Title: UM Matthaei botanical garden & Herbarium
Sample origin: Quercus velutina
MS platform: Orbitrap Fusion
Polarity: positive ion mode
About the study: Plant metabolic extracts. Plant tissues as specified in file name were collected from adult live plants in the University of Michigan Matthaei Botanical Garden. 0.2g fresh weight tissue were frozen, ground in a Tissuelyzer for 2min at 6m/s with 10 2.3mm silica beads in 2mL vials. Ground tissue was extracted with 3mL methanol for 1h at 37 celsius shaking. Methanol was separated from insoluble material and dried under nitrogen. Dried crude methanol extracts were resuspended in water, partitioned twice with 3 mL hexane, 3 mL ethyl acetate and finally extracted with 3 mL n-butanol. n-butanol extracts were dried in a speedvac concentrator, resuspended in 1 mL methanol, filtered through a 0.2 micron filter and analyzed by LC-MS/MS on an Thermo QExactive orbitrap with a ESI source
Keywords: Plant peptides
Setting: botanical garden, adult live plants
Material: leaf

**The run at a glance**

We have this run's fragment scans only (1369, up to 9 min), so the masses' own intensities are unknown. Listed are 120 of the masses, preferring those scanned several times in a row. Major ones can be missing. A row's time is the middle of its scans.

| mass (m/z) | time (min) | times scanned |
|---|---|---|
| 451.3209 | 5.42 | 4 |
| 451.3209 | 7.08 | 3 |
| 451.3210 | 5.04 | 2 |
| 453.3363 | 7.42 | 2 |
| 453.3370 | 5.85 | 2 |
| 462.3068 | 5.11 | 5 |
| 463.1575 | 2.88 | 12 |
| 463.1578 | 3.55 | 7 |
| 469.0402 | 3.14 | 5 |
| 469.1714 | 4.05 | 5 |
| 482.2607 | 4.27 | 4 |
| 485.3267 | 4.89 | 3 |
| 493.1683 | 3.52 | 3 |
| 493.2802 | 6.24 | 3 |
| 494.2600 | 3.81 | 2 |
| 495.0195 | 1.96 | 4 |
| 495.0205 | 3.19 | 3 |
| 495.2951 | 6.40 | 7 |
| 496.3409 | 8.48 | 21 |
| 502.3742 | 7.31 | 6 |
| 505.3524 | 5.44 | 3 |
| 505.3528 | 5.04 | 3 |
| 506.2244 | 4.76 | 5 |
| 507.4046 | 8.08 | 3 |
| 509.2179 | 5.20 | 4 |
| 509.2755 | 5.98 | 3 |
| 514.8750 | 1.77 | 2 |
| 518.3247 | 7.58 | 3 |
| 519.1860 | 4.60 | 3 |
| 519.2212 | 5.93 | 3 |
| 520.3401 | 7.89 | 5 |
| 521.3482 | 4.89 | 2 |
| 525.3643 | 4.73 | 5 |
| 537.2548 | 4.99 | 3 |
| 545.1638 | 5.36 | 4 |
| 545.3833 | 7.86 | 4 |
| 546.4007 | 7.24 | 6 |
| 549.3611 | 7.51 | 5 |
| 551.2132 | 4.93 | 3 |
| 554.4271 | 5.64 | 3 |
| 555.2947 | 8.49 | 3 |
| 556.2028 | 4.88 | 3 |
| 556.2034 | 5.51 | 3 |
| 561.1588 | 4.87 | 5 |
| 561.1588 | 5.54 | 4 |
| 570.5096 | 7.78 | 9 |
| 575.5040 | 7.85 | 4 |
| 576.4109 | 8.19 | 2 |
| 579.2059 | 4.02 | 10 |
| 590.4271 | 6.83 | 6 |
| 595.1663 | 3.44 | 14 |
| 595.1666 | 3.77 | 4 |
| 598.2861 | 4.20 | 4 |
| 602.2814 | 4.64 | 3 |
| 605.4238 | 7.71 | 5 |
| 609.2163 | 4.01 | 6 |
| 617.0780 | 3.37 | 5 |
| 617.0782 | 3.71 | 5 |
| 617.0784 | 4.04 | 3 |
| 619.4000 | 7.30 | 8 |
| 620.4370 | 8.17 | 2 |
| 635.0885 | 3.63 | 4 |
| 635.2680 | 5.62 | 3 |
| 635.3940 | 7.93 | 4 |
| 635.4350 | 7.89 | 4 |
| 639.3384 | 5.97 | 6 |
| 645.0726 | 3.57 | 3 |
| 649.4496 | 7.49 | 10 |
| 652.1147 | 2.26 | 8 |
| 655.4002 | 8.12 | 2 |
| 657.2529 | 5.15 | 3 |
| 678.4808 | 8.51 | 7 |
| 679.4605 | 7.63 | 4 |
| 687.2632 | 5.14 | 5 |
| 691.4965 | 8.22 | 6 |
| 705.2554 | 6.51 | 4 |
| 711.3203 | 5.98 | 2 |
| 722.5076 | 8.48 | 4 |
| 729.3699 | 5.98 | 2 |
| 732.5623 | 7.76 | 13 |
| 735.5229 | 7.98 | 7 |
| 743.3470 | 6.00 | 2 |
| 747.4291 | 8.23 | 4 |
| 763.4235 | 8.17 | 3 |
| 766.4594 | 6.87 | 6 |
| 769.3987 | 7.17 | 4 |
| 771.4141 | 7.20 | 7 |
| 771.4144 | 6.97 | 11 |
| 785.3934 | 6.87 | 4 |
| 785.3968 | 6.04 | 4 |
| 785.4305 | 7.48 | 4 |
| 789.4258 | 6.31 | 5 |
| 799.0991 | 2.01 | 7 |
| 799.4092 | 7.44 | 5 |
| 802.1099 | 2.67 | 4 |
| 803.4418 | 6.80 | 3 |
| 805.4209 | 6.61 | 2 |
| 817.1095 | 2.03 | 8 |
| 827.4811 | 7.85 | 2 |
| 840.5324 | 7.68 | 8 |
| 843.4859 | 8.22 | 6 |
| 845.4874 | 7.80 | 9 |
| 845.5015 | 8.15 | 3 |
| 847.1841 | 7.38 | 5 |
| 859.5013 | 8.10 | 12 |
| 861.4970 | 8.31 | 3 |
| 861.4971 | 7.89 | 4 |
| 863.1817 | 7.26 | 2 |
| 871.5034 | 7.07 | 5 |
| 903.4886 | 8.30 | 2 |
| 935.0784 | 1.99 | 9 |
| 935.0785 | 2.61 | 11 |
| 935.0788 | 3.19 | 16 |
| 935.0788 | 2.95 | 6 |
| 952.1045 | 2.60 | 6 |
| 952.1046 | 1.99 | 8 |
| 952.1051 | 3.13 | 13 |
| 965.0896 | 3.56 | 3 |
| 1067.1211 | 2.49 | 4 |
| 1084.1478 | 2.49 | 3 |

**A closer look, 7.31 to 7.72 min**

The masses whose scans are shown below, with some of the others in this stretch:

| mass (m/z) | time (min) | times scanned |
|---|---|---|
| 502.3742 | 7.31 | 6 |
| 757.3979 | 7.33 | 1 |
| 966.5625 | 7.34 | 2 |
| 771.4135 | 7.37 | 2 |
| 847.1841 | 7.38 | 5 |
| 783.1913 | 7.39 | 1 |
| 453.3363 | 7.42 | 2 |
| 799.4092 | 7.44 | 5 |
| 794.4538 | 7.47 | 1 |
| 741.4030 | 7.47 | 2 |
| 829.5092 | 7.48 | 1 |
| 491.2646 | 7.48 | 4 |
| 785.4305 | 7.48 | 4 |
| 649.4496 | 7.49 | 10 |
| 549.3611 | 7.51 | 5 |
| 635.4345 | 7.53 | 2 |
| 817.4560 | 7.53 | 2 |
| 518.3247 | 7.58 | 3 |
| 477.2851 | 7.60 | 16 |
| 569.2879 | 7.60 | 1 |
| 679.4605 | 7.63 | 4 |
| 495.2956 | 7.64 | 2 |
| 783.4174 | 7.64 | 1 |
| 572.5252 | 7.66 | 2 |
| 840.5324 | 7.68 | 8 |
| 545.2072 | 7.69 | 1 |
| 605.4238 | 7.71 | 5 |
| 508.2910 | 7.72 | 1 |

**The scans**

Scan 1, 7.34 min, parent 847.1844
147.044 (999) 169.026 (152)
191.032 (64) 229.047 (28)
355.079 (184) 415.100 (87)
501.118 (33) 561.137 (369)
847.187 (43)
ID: [M+Na]+ of C43H36O17; a weak lead is CC(=O)OC1C(COC(=O)C=Cc2ccc(O)cc2)OC(Oc2c(-c3ccc(O)cc3)oc3cc(O)cc(O)c3c2=O)C(OC(=O)C=Cc2ccc(O)cc2)C1OC(C)=O or something close to it. Confidence 0.53. Likely class: Flavonoids.
Annotated peaks: m/z 147.044 C9H7O2+ | m/z 169.026 C9H6NaO2+ | m/z 191.032 C8H8NaO4+ | m/z 355.079 C17H16NaO7+ | m/z 415.100 C19H20NaO9+ | m/z 847.187 C43H36NaO17+ precursor
Possible structures for C43H36O17 [M+Na]+ (probability): CC(=O)OC1C(COC(=O)C=Cc2ccc(O)cc2)OC(Oc2c(-c3ccc(O)cc3)oc3cc(O)cc(O)c3c2=O)C(OC(=O)C=Cc2ccc(O)cc2)C1OC(C)=O, p=31% | CC(=O)OC1C(Oc2c(-c3ccc(O)cc3)oc3cc(O)cc(O)c3c2=O)OC(COC(=O)C=Cc2ccc(O)cc2)C(OC(=O)C=Cc2ccc(O)cc2)C1OC(C)=O, p=25% | CC(=O)OCC1OC(Oc2c(-c3ccc(O)cc3)oc3cc(O)cc(O)c3c2=O)C(OC(=O)C=Cc2ccc(O)cc2)C(OC(C)=O)C1OC(=O)C=Cc1ccc(O)cc1, p=10% | none of these, p=34%

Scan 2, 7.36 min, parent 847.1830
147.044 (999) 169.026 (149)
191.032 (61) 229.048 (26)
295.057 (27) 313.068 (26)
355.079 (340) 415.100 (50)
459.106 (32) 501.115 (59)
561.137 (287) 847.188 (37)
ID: [M+Na]+ of C43H36O17; a weak lead is CC(=O)OC1C(COC(=O)C=Cc2ccc(O)cc2)OC(Oc2c(-c3ccc(O)cc3)oc3cc(O)cc(O)c3c2=O)C(OC(=O)C=Cc2ccc(O)cc2)C1OC(C)=O or something close to it. Confidence 0.53.
Annotated peaks: m/z 147.044 C9H7O2+ | m/z 169.026 C9H6NaO2+ | m/z 191.032 C8H8NaO4+ | m/z 355.079 C17H16NaO7+ | m/z 415.100 C19H20NaO9+ | m/z 847.188 C43H36NaO17+ precursor
Possible structures for C43H36O17 [M+Na]+ (probability): CC(=O)OC1C(COC(=O)C=Cc2ccc(O)cc2)OC(Oc2c(-c3ccc(O)cc3)oc3cc(O)cc(O)c3c2=O)C(OC(=O)C=Cc2ccc(O)cc2)C1OC(C)=O, p=31% | CC(=O)OC1C(Oc2c(-c3ccc(O)cc3)oc3cc(O)cc(O)c3c2=O)OC(COC(=O)C=Cc2ccc(O)cc2)C(OC(=O)C=Cc2ccc(O)cc2)C1OC(C)=O, p=25% | CC(=O)OCC1OC(Oc2c(-c3ccc(O)cc3)oc3cc(O)cc(O)c3c2=O)C(OC(=O)C=Cc2ccc(O)cc2)C(OC(C)=O)C1OC(=O)C=Cc1ccc(O)cc1, p=10% | none of these, p=34%

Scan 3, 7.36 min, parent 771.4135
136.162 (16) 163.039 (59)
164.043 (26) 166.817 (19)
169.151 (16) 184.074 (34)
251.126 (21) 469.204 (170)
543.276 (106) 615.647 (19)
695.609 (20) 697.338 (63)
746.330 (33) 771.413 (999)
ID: C37H64NaO15+; most likely C37H64O15 as [M+Na]+. No structure assigned. Confidence 0.71.
Annotated peaks: m/z 163.039 C9H7O3+ | m/z 251.126 C12H20NaO4+ | m/z 469.204 C21H34NaO10+ | m/z 543.276 C25H44NaO11+ | m/z 771.413 C37H64NaO15+ precursor

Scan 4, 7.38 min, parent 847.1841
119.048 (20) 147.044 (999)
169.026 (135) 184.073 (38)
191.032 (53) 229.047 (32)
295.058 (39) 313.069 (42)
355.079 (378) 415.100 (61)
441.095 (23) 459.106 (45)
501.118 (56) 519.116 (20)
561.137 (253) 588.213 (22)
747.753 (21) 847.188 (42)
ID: [M+Na]+ of C43H36O17; a weak lead is CC(=O)OC1C(COC(=O)C=Cc2ccc(O)cc2)OC(Oc2c(-c3ccc(O)cc3)oc3cc(O)cc(O)c3c2=O)C(OC(=O)C=Cc2ccc(O)cc2)C1OC(C)=O or something close to it. Confidence 0.53. Likely class: Flavonoids.
Annotated peaks: m/z 147.044 C9H7O2+ | m/z 169.026 C9H6NaO2+ | m/z 191.032 C8H8NaO4+ | m/z 313.069 C15H14NaO6+ | m/z 355.079 C17H16NaO7+ | m/z 415.100 C19H20NaO9+ | m/z 459.106 C24H20NaO8+ | m/z 847.188 C43H36NaO17+ precursor
Possible structures for C43H36O17 [M+Na]+ (probability): CC(=O)OC1C(COC(=O)C=Cc2ccc(O)cc2)OC(Oc2c(-c3ccc(O)cc3)oc3cc(O)cc(O)c3c2=O)C(OC(=O)C=Cc2ccc(O)cc2)C1OC(C)=O, p=31% | CC(=O)OC1C(Oc2c(-c3ccc(O)cc3)oc3cc(O)cc(O)c3c2=O)OC(COC(=O)C=Cc2ccc(O)cc2)C(OC(=O)C=Cc2ccc(O)cc2)C1OC(C)=O, p=25% | CC(=O)OCC1OC(Oc2c(-c3ccc(O)cc3)oc3cc(O)cc(O)c3c2=O)C(OC(=O)C=Cc2ccc(O)cc2)C(OC(C)=O)C1OC(=O)C=Cc1ccc(O)cc1, p=10% | none of these, p=34%

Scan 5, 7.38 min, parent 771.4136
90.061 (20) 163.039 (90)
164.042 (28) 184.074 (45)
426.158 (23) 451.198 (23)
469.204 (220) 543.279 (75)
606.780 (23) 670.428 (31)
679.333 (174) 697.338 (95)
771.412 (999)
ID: C37H64NaO15+; most likely C37H64O15 as [M+Na]+. No structure assigned. A better scan would help confirm this. Confidence 0.72.
Annotated peaks: m/z 163.039 C9H7O3+ | m/z 469.204 C21H34NaO10+ | m/z 771.412 C37H64NaO15+ precursor

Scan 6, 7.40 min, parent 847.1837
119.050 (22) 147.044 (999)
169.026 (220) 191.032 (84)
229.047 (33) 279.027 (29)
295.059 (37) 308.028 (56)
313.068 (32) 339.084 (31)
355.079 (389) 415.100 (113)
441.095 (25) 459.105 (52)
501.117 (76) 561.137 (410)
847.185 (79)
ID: [M+Na]+ of C43H36O17; a weak lead is CC(=O)OC1C(COC(=O)C=Cc2ccc(O)cc2)OC(Oc2c(-c3ccc(O)cc3)oc3cc(O)cc(O)c3c2=O)C(OC(=O)C=Cc2ccc(O)cc2)C1OC(C)=O or something close to it. Confidence 0.53. Likely class: Flavonoids.
Annotated peaks: m/z 147.044 C9H7O2+ | m/z 169.026 C9H6NaO2+ | m/z 191.032 C8H8NaO4+ | m/z 355.079 C17H16NaO7+ | m/z 415.100 C19H20NaO9+ | m/z 459.105 C24H20NaO8+ | m/z 847.185 C43H36NaO17+ precursor
Possible structures for C43H36O17 [M+Na]+ (probability): CC(=O)OC1C(COC(=O)C=Cc2ccc(O)cc2)OC(Oc2c(-c3ccc(O)cc3)oc3cc(O)cc(O)c3c2=O)C(OC(=O)C=Cc2ccc(O)cc2)C1OC(C)=O, p=31% | CC(=O)OC1C(Oc2c(-c3ccc(O)cc3)oc3cc(O)cc(O)c3c2=O)OC(COC(=O)C=Cc2ccc(O)cc2)C(OC(=O)C=Cc2ccc(O)cc2)C1OC(C)=O, p=25% | CC(=O)OCC1OC(Oc2c(-c3ccc(O)cc3)oc3cc(O)cc(O)c3c2=O)C(OC(=O)C=Cc2ccc(O)cc2)C(OC(C)=O)C1OC(=O)C=Cc1ccc(O)cc1, p=10% | none of these, p=34%

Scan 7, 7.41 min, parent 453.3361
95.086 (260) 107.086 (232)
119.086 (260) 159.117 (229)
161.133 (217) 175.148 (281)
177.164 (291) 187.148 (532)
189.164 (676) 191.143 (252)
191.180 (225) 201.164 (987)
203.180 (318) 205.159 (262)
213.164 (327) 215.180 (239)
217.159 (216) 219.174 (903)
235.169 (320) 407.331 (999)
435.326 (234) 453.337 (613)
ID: Ion formula C30H45O3+; adduct and structure open. Confidence 1.00. Likely class: Prenol lipids.
Annotated peaks: m/z 95.086 C7H11+ | m/z 107.086 C8H11+ | m/z 119.086 C9H11+ | m/z 159.117 C12H15+ | m/z 161.133 C12H17+ | m/z 175.148 C13H19+ | m/z 177.164 C13H21+ | m/z 187.148 C14H19+ | m/z 189.164 C14H21+ | m/z 191.143 C13H19O+ | m/z 191.180 C14H23+ | m/z 201.164 C15H21+ | m/z 203.180 C15H23+ | m/z 205.159 C14H21O+ | m/z 213.164 C16H21+ | m/z 215.180 C16H23+ | m/z 217.159 C15H21O+ | m/z 219.174 C15H23O+ | m/z 235.169 C15H23O2+ | m/z 407.331 C29H43O+ | m/z 435.326 C30H43O2+ | m/z 453.337 C30H45O3+ precursor

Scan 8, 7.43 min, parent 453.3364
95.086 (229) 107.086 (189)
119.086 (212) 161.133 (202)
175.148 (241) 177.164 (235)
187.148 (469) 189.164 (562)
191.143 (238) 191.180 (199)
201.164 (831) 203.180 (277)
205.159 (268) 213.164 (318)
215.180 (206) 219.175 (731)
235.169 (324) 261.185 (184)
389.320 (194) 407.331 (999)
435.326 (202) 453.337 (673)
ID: Ion formula C30H45O3+; adduct and structure open. Confidence 1.00. Likely class: Prenol lipids.
Annotated peaks: m/z 95.086 C7H11+ | m/z 107.086 C8H11+ | m/z 119.086 C9H11+ | m/z 161.133 C12H17+ | m/z 175.148 C13H19+ | m/z 177.164 C13H21+ | m/z 187.148 C14H19+ | m/z 189.164 C14H21+ | m/z 191.143 C13H19O+ | m/z 191.180 C14H23+ | m/z 201.164 C15H21+ | m/z 203.180 C15H23+ | m/z 205.159 C14H21O+ | m/z 213.164 C16H21+ | m/z 215.180 C16H23+ | m/z 219.175 C15H23O+ | m/z 235.169 C15H23O2+ | m/z 261.185 C17H25O2+ | m/z 389.320 C29H41+ | m/z 407.331 C29H43O+ | m/z 435.326 C30H43O2+ | m/z 453.337 C30H45O3+ precursor

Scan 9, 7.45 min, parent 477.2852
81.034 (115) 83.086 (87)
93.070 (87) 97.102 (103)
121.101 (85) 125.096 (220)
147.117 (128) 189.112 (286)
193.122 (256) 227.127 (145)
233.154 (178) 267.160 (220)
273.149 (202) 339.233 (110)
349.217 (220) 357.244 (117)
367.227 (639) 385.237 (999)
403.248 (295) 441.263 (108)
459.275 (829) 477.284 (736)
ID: Ion formula C27H41O7+; adduct and structure open. Confidence 0.99.
Annotated peaks: m/z 81.034 C5H5O+ | m/z 83.086 C6H11+ | m/z 93.070 C7H9+ | m/z 97.102 C7H13+ | m/z 121.101 C9H13+ | m/z 125.096 C8H13O+ | m/z 147.117 C11H15+ | m/z 189.112 C9H17O4+ | m/z 193.122 C12H17O2+ | m/z 233.154 C15H21O2+ | m/z 267.160 C15H23O4+ | m/z 273.149 C17H21O3+ | m/z 339.233 C23H31O2+ | m/z 349.217 C24H29O2+ | m/z 357.244 C23H33O3+ | m/z 367.227 C24H31O3+ | m/z 385.237 C24H33O4+ | m/z 403.248 C24H35O5+ | m/z 441.263 C27H37O5+ | m/z 459.275 C27H39O6+ | m/z 477.284 C27H41O7+ precursor

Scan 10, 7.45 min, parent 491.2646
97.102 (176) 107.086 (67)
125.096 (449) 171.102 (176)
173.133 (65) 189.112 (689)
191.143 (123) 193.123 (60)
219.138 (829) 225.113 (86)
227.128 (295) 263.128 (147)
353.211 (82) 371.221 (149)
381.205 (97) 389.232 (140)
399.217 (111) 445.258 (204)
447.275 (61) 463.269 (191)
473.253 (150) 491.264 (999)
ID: Best ion formula, uncertain: C27H39O8+. Confidence 0.77.
Annotated peaks: m/z 97.102 C7H13+ | m/z 107.086 C8H11+ | m/z 125.096 C8H13O+ | m/z 171.102 C9H15O3+ | m/z 173.133 C13H17+ | m/z 189.112 C9H17O4+ | m/z 191.143 C13H19O+ | m/z 193.123 C12H17O2+ | m/z 219.138 C14H19O2+ | m/z 225.113 C12H17O4+ | m/z 227.128 C12H19O4+ | m/z 263.128 C15H19O4+ | m/z 353.211 C23H29O3+ | m/z 371.221 C23H31O4+ | m/z 381.205 C24H29O4+ | m/z 389.232 C23H33O5+ | m/z 399.217 C24H31O5+ | m/z 445.258 C26H37O6+ | m/z 447.275 C26H39O6+ | m/z 463.269 C26H39O7+ | m/z 473.253 C27H37O7+ | m/z 491.264 C27H39O8+ precursor

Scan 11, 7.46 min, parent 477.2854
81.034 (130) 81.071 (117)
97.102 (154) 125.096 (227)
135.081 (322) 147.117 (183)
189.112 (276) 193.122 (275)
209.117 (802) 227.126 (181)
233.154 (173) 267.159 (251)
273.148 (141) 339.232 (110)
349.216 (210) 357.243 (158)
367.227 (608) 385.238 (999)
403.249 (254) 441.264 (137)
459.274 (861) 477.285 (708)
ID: Ion formula C27H41O7+; adduct and structure open. Confidence 0.99.
Annotated peaks: m/z 81.034 C5H5O+ | m/z 81.071 C6H9+ | m/z 97.102 C7H13+ | m/z 125.096 C8H13O+ | m/z 135.081 C9H11O+ | m/z 147.117 C11H15+ | m/z 189.112 C9H17O4+ | m/z 193.122 C12H17O2+ | m/z 209.117 C12H17O3+ | m/z 233.154 C15H21O2+ | m/z 267.159 C15H23O4+ | m/z 273.148 C17H21O3+ | m/z 339.232 C23H31O2+ | m/z 349.216 C24H29O2+ | m/z 357.243 C23H33O3+ | m/z 367.227 C24H31O3+ | m/z 385.238 C24H33O4+ | m/z 403.249 C24H35O5+ | m/z 441.264 C27H37O5+ | m/z 459.274 C27H39O6+ | m/z 477.285 C27H41O7+ precursor

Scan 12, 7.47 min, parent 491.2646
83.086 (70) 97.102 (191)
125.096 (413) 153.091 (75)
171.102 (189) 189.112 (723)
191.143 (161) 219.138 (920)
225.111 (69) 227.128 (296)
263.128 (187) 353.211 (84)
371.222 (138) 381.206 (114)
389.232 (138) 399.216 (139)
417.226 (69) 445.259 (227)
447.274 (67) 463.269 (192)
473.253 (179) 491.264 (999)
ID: Best ion formula, uncertain: C27H39O8+. Confidence 0.77.
Annotated peaks: m/z 83.086 C6H11+ | m/z 97.102 C7H13+ | m/z 125.096 C8H13O+ | m/z 153.091 C9H13O2+ | m/z 171.102 C9H15O3+ | m/z 189.112 C9H17O4+ | m/z 191.143 C13H19O+ | m/z 219.138 C14H19O2+ | m/z 225.111 C12H17O4+ | m/z 227.128 C12H19O4+ | m/z 263.128 C15H19O4+ | m/z 353.211 C23H29O3+ | m/z 371.222 C23H31O4+ | m/z 381.206 C24H29O4+ | m/z 389.232 C23H33O5+ | m/z 399.216 C24H31O5+ | m/z 417.226 C24H33O6+ | m/z 445.259 C26H37O6+ | m/z 447.274 C26H39O6+ | m/z 463.269 C26H39O7+ | m/z 473.253 C27H37O7+ | m/z 491.264 C27H39O8+ precursor

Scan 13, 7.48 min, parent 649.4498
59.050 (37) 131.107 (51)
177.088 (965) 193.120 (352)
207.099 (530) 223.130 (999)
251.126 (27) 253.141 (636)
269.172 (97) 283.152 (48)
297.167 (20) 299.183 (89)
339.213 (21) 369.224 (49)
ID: Candidate ion formulas, none certain: C32H66NaO11+, score 0.13.

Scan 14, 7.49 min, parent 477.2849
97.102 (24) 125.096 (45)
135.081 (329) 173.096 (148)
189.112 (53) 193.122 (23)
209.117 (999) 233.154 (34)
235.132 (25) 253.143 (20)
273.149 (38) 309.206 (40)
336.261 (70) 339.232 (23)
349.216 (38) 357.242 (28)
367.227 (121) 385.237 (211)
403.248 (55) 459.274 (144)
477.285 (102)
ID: C27H41O7+; most likely C27H40O7 as [M+H]+. No structure assigned. Confidence 0.86.
Annotated peaks: m/z 125.096 C8H13O+ | m/z 135.081 C9H11O+ | m/z 173.096 C12H13O+ | m/z 189.112 C9H17O4+ | m/z 209.117 C12H17O3+ | m/z 309.206 C18H29O4+ | m/z 367.227 C24H31O3+ | m/z 385.237 C24H33O4+ | m/z 403.248 C24H35O5+ | m/z 459.274 C27H39O6+ | m/z 477.285 C27H41O7+ precursor
Possible structures for C27H40O7 [M+H]+ (probability): CCCCOCCOCC(O)COc1ccc(C(C)(C)c2ccc(OCC(O)CO)cc2)cc1, p=20% | none of these, p=80%

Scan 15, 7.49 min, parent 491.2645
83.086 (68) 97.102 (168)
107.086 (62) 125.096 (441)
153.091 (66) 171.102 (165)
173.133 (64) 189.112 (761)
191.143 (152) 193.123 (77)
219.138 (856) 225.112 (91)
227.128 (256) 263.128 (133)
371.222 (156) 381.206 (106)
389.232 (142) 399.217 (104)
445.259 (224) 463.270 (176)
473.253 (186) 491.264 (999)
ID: Best ion formula, uncertain: C27H39O8+. Confidence 0.77.
Annotated peaks: m/z 83.086 C6H11+ | m/z 97.102 C7H13+ | m/z 107.086 C8H11+ | m/z 125.096 C8H13O+ | m/z 153.091 C9H13O2+ | m/z 171.102 C9H15O3+ | m/z 173.133 C13H17+ | m/z 189.112 C9H17O4+ | m/z 191.143 C13H19O+ | m/z 193.123 C12H17O2+ | m/z 219.138 C14H19O2+ | m/z 225.112 C12H17O4+ | m/z 227.128 C12H19O4+ | m/z 263.128 C15H19O4+ | m/z 371.222 C23H31O4+ | m/z 381.206 C24H29O4+ | m/z 389.232 C23H33O5+ | m/z 399.217 C24H31O5+ | m/z 445.259 C26H37O6+ | m/z 463.270 C26H39O7+ | m/z 473.253 C27H37O7+ | m/z 491.264 C27H39O8+ precursor

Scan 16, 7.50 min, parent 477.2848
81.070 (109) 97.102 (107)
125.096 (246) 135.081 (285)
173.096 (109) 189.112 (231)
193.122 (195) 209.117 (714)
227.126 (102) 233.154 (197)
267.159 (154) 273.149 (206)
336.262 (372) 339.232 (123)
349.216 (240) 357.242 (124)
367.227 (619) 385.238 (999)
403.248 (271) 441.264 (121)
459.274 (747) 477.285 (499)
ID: Ion formula C27H41O7+; adduct and structure open. Confidence 0.93.
Annotated peaks: m/z 81.070 C6H9+ | m/z 97.102 C7H13+ | m/z 125.096 C8H13O+ | m/z 135.081 C9H11O+ | m/z 173.096 C12H13O+ | m/z 189.112 C9H17O4+ | m/z 193.122 C12H17O2+ | m/z 209.117 C12H17O3+ | m/z 233.154 C15H21O2+ | m/z 267.159 C15H23O4+ | m/z 273.149 C17H21O3+ | m/z 339.232 C23H31O2+ | m/z 349.216 C24H29O2+ | m/z 357.242 C23H33O3+ | m/z 367.227 C24H31O3+ | m/z 385.238 C24H33O4+ | m/z 403.248 C24H35O5+ | m/z 441.264 C27H37O5+ | m/z 459.274 C27H39O6+ | m/z 477.285 C27H41O7+ precursor

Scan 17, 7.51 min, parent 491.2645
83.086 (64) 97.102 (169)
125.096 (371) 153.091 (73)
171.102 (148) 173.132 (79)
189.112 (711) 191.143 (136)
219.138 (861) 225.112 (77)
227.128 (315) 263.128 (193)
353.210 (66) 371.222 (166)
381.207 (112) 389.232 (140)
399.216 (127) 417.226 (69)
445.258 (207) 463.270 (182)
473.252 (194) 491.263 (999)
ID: Best ion formula, uncertain: C27H39O8+. Confidence 0.77.
Annotated peaks: m/z 83.086 C6H11+ | m/z 97.102 C7H13+ | m/z 125.096 C8H13O+ | m/z 153.091 C9H13O2+ | m/z 171.102 C9H15O3+ | m/z 173.132 C13H17+ | m/z 189.112 C9H17O4+ | m/z 191.143 C13H19O+ | m/z 219.138 C14H19O2+ | m/z 225.112 C12H17O4+ | m/z 227.128 C12H19O4+ | m/z 263.128 C15H19O4+ | m/z 353.210 C23H29O3+ | m/z 371.222 C23H31O4+ | m/z 381.207 C24H29O4+ | m/z 389.232 C23H33O5+ | m/z 399.216 C24H31O5+ | m/z 417.226 C24H33O6+ | m/z 445.258 C26H37O6+ | m/z 463.270 C26H39O7+ | m/z 473.252 C27H37O7+ | m/z 491.263 C27H39O8+ precursor

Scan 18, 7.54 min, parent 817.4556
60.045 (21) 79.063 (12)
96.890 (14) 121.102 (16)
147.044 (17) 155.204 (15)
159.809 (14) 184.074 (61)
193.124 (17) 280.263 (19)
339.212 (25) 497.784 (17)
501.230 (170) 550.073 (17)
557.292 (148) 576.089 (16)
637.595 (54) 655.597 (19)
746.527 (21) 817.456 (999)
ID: Low-mass fragments fit 121.102 C9H13+, 60.045 C2H6NO+.

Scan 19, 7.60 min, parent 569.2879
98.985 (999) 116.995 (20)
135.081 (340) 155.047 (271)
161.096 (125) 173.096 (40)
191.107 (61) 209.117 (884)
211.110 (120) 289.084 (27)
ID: Candidate ion formulas, none certain: C29H46O9P+, score 0.46. Low-mass fragments fit 135.081 C9H11O+.

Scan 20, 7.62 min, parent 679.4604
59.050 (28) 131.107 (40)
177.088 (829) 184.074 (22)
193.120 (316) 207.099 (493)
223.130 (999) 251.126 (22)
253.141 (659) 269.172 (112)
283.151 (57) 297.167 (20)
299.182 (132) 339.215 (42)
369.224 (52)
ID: [M+Na]+ of C33H68O12, probably PPG (11), CC(O)COC(C)COC(C)COC(C)COC(C)COC(C)COC(C)COC(C)COC(C)COC(C)COC(C)CO. Confidence 0.79. Likely class: Organooxygen compounds. This ion alone may not settle the call.
Annotated peaks: m/z 269.172 C13H26NaO4+ | m/z 299.182 C14H28NaO5+

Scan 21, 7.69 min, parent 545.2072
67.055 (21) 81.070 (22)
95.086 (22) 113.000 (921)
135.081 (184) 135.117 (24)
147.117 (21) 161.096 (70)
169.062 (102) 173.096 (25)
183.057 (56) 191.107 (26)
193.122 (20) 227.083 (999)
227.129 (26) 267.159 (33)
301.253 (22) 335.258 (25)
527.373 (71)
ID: Candidate ion formulas, none certain: C25H39O9P2+, score 0.08.

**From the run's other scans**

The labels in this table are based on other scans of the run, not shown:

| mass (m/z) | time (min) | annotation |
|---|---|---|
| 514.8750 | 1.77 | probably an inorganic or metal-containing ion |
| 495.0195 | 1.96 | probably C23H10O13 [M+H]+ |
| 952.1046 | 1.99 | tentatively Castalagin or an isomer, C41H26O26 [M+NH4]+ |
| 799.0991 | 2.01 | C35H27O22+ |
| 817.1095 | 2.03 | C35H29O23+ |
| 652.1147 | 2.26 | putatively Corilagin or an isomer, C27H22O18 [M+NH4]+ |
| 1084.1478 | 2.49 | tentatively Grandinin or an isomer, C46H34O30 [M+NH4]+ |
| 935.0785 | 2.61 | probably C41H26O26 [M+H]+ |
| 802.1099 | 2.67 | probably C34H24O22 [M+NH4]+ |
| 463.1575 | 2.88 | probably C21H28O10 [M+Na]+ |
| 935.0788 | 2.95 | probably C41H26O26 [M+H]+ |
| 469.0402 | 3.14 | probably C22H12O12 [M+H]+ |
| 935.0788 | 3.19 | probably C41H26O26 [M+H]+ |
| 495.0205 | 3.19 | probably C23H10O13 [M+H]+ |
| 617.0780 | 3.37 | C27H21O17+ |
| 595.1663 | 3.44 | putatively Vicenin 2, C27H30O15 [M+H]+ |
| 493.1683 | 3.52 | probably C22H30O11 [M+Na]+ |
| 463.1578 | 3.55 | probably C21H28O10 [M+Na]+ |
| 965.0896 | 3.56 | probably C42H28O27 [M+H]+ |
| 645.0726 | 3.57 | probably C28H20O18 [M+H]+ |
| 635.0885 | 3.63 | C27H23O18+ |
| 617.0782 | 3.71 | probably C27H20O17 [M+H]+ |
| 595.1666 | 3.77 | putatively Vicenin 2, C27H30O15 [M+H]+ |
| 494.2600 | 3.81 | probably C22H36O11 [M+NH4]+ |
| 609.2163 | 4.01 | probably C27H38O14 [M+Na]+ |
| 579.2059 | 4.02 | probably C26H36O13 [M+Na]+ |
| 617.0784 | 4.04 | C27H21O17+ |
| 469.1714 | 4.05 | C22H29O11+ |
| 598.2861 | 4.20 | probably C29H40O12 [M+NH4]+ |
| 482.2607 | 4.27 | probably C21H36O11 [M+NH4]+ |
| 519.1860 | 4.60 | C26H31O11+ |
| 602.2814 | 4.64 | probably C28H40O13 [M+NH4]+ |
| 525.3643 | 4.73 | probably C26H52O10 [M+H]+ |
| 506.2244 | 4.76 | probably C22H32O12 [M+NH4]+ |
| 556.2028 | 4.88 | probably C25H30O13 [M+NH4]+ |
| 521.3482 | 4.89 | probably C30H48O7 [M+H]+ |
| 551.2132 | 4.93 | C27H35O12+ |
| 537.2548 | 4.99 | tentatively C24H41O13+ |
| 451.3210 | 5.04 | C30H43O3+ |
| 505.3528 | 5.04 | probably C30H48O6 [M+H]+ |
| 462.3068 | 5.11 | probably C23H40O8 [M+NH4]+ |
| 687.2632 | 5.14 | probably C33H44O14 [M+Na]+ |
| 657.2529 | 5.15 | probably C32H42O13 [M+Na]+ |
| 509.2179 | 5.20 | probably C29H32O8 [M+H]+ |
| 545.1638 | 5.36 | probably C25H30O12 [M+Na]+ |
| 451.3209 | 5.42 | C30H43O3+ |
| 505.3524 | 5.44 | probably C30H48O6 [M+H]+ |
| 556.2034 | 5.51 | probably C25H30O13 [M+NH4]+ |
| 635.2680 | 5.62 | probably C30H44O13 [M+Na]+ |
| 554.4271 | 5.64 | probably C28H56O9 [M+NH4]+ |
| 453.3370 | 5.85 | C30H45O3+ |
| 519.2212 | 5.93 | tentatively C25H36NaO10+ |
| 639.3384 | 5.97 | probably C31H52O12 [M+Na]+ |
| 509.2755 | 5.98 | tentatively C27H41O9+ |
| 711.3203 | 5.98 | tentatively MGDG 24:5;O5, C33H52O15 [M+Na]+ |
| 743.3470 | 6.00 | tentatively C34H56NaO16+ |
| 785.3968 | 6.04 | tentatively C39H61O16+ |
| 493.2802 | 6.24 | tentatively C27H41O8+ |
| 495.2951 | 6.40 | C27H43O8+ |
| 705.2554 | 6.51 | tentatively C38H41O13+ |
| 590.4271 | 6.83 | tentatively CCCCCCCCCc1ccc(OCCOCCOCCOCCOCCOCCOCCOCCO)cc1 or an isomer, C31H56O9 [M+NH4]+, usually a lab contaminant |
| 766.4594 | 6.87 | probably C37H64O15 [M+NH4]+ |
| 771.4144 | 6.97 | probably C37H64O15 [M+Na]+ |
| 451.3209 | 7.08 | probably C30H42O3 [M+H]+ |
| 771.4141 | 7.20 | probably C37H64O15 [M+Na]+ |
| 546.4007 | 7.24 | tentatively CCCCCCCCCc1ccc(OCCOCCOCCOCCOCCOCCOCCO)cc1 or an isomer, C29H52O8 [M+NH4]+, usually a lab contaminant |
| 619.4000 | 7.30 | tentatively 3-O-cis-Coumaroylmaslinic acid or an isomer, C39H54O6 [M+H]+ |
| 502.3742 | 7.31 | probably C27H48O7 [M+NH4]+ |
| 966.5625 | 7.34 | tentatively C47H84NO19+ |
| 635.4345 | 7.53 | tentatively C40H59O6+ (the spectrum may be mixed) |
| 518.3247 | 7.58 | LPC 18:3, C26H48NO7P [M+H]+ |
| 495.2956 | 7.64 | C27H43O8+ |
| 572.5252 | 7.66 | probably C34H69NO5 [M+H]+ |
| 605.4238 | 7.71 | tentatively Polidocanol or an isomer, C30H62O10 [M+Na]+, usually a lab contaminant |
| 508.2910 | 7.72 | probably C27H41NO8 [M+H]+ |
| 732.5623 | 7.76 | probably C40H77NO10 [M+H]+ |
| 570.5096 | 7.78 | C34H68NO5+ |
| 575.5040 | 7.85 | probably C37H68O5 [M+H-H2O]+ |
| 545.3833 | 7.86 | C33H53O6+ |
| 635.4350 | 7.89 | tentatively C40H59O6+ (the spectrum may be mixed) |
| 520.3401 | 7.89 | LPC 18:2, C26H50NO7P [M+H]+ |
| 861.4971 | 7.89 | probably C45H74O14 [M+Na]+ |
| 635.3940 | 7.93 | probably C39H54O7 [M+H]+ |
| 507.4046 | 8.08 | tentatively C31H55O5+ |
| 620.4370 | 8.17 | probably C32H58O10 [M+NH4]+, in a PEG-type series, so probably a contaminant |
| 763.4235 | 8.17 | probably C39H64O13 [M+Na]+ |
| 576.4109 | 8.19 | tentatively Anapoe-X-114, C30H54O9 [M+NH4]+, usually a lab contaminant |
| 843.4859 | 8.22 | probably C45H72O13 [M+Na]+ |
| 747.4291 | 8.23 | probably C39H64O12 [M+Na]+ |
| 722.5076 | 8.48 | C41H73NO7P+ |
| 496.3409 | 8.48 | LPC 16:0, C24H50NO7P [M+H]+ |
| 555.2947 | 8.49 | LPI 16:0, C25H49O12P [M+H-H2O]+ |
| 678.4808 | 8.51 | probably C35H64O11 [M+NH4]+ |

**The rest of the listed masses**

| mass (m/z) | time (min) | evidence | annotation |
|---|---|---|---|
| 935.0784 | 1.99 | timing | probably [M+H]+ of the molecule that gives 952.1046 (tentatively Castalagin or an isomer) |
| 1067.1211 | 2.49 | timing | probably [M+H]+ of the molecule that gives 1084.1478 (tentatively Grandinin or an isomer) |
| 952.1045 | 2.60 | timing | probably [M+NH4]+ of the molecule that gives 935.0785 (C41H26O26) |
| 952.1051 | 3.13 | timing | probably [M+NH4]+ of the molecule that gives 935.0788 (C41H26O26) |
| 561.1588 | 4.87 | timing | probably [M+Na]+ of the molecule that gives 556.2028 (C25H30O13) |
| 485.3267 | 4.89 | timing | probably [M+H-2H2O]+ of the molecule that gives 521.3482 (C30H48O7) |
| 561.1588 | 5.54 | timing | probably [M+Na]+ of the molecule that gives 556.2034 (C25H30O13) |
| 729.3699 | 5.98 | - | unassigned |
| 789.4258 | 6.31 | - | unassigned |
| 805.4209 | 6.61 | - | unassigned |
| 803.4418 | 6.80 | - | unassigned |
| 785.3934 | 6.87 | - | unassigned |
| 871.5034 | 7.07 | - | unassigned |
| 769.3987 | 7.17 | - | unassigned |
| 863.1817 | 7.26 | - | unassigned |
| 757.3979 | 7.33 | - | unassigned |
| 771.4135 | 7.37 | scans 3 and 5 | probably C37H64O15 [M+Na]+ |
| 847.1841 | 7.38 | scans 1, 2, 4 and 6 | tentatively CC(=O)OC1C(COC(=O)C=Cc2ccc(O)cc2)OC(Oc2c(-c3ccc(O)cc3)oc3cc(O)cc(O)c3c2=O)C(OC(=O)C=Cc2ccc(O)cc2)C1OC(C)=O or an isomer, C43H36O17 [M+Na]+ |
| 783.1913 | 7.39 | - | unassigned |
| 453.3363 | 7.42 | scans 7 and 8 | C30H45O3+ |
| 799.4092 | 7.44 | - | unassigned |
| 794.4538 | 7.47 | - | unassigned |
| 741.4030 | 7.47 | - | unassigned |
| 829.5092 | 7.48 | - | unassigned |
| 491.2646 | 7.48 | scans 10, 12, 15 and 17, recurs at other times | tentatively C27H39O8+ (perhaps background, or a peak's tail) |
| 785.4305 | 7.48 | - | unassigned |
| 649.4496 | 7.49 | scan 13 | unassigned |
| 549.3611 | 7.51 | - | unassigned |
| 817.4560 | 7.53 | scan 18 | unassigned |
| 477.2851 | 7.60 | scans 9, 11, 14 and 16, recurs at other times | probably C27H40O7 [M+H]+ (perhaps background, or a peak's tail) |
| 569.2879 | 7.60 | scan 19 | unassigned |
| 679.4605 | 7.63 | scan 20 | likely PPG (11), C33H68O12 [M+Na]+, usually a lab contaminant |
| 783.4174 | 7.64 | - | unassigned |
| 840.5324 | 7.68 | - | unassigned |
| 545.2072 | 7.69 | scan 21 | unassigned |
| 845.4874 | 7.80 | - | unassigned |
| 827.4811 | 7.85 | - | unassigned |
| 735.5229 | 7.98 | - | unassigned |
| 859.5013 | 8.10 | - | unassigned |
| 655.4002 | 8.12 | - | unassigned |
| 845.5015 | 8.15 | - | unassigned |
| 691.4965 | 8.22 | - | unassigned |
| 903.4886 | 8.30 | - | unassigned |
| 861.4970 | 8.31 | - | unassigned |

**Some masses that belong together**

- At 1.99 min, 2 masses probably come from one molecule, tentatively Castalagin or an isomer (C41H26O26): 952.1046 [M+NH4]+ and 935.0784 [M+H]+.
- At 2.49 min, 2 masses probably come from one molecule, tentatively Grandinin or an isomer (C46H34O30): 1084.1478 [M+NH4]+ and 1067.1211 [M+H]+.
- At 2.61 min, 2 masses probably come from one molecule, C41H26O26: 935.0785 [M+H]+ and 952.1045 [M+NH4]+.
- At 3.19 min, 2 masses probably come from one molecule, C41H26O26: 935.0788 [M+H]+ and 952.1051 [M+NH4]+.
- At 4.88 min, 2 masses probably come from one molecule, C25H30O13: 556.2028 [M+NH4]+ and 561.1588 [M+Na]+.
- At 4.89 min, 2 masses probably come from one molecule, C30H48O7: 521.3482 [M+H]+ and 485.3267 [M+H-2H2O]+.
- At 5.51 min, 2 masses probably come from one molecule, C25H30O13: 556.2034 [M+NH4]+ and 561.1588 [M+Na]+.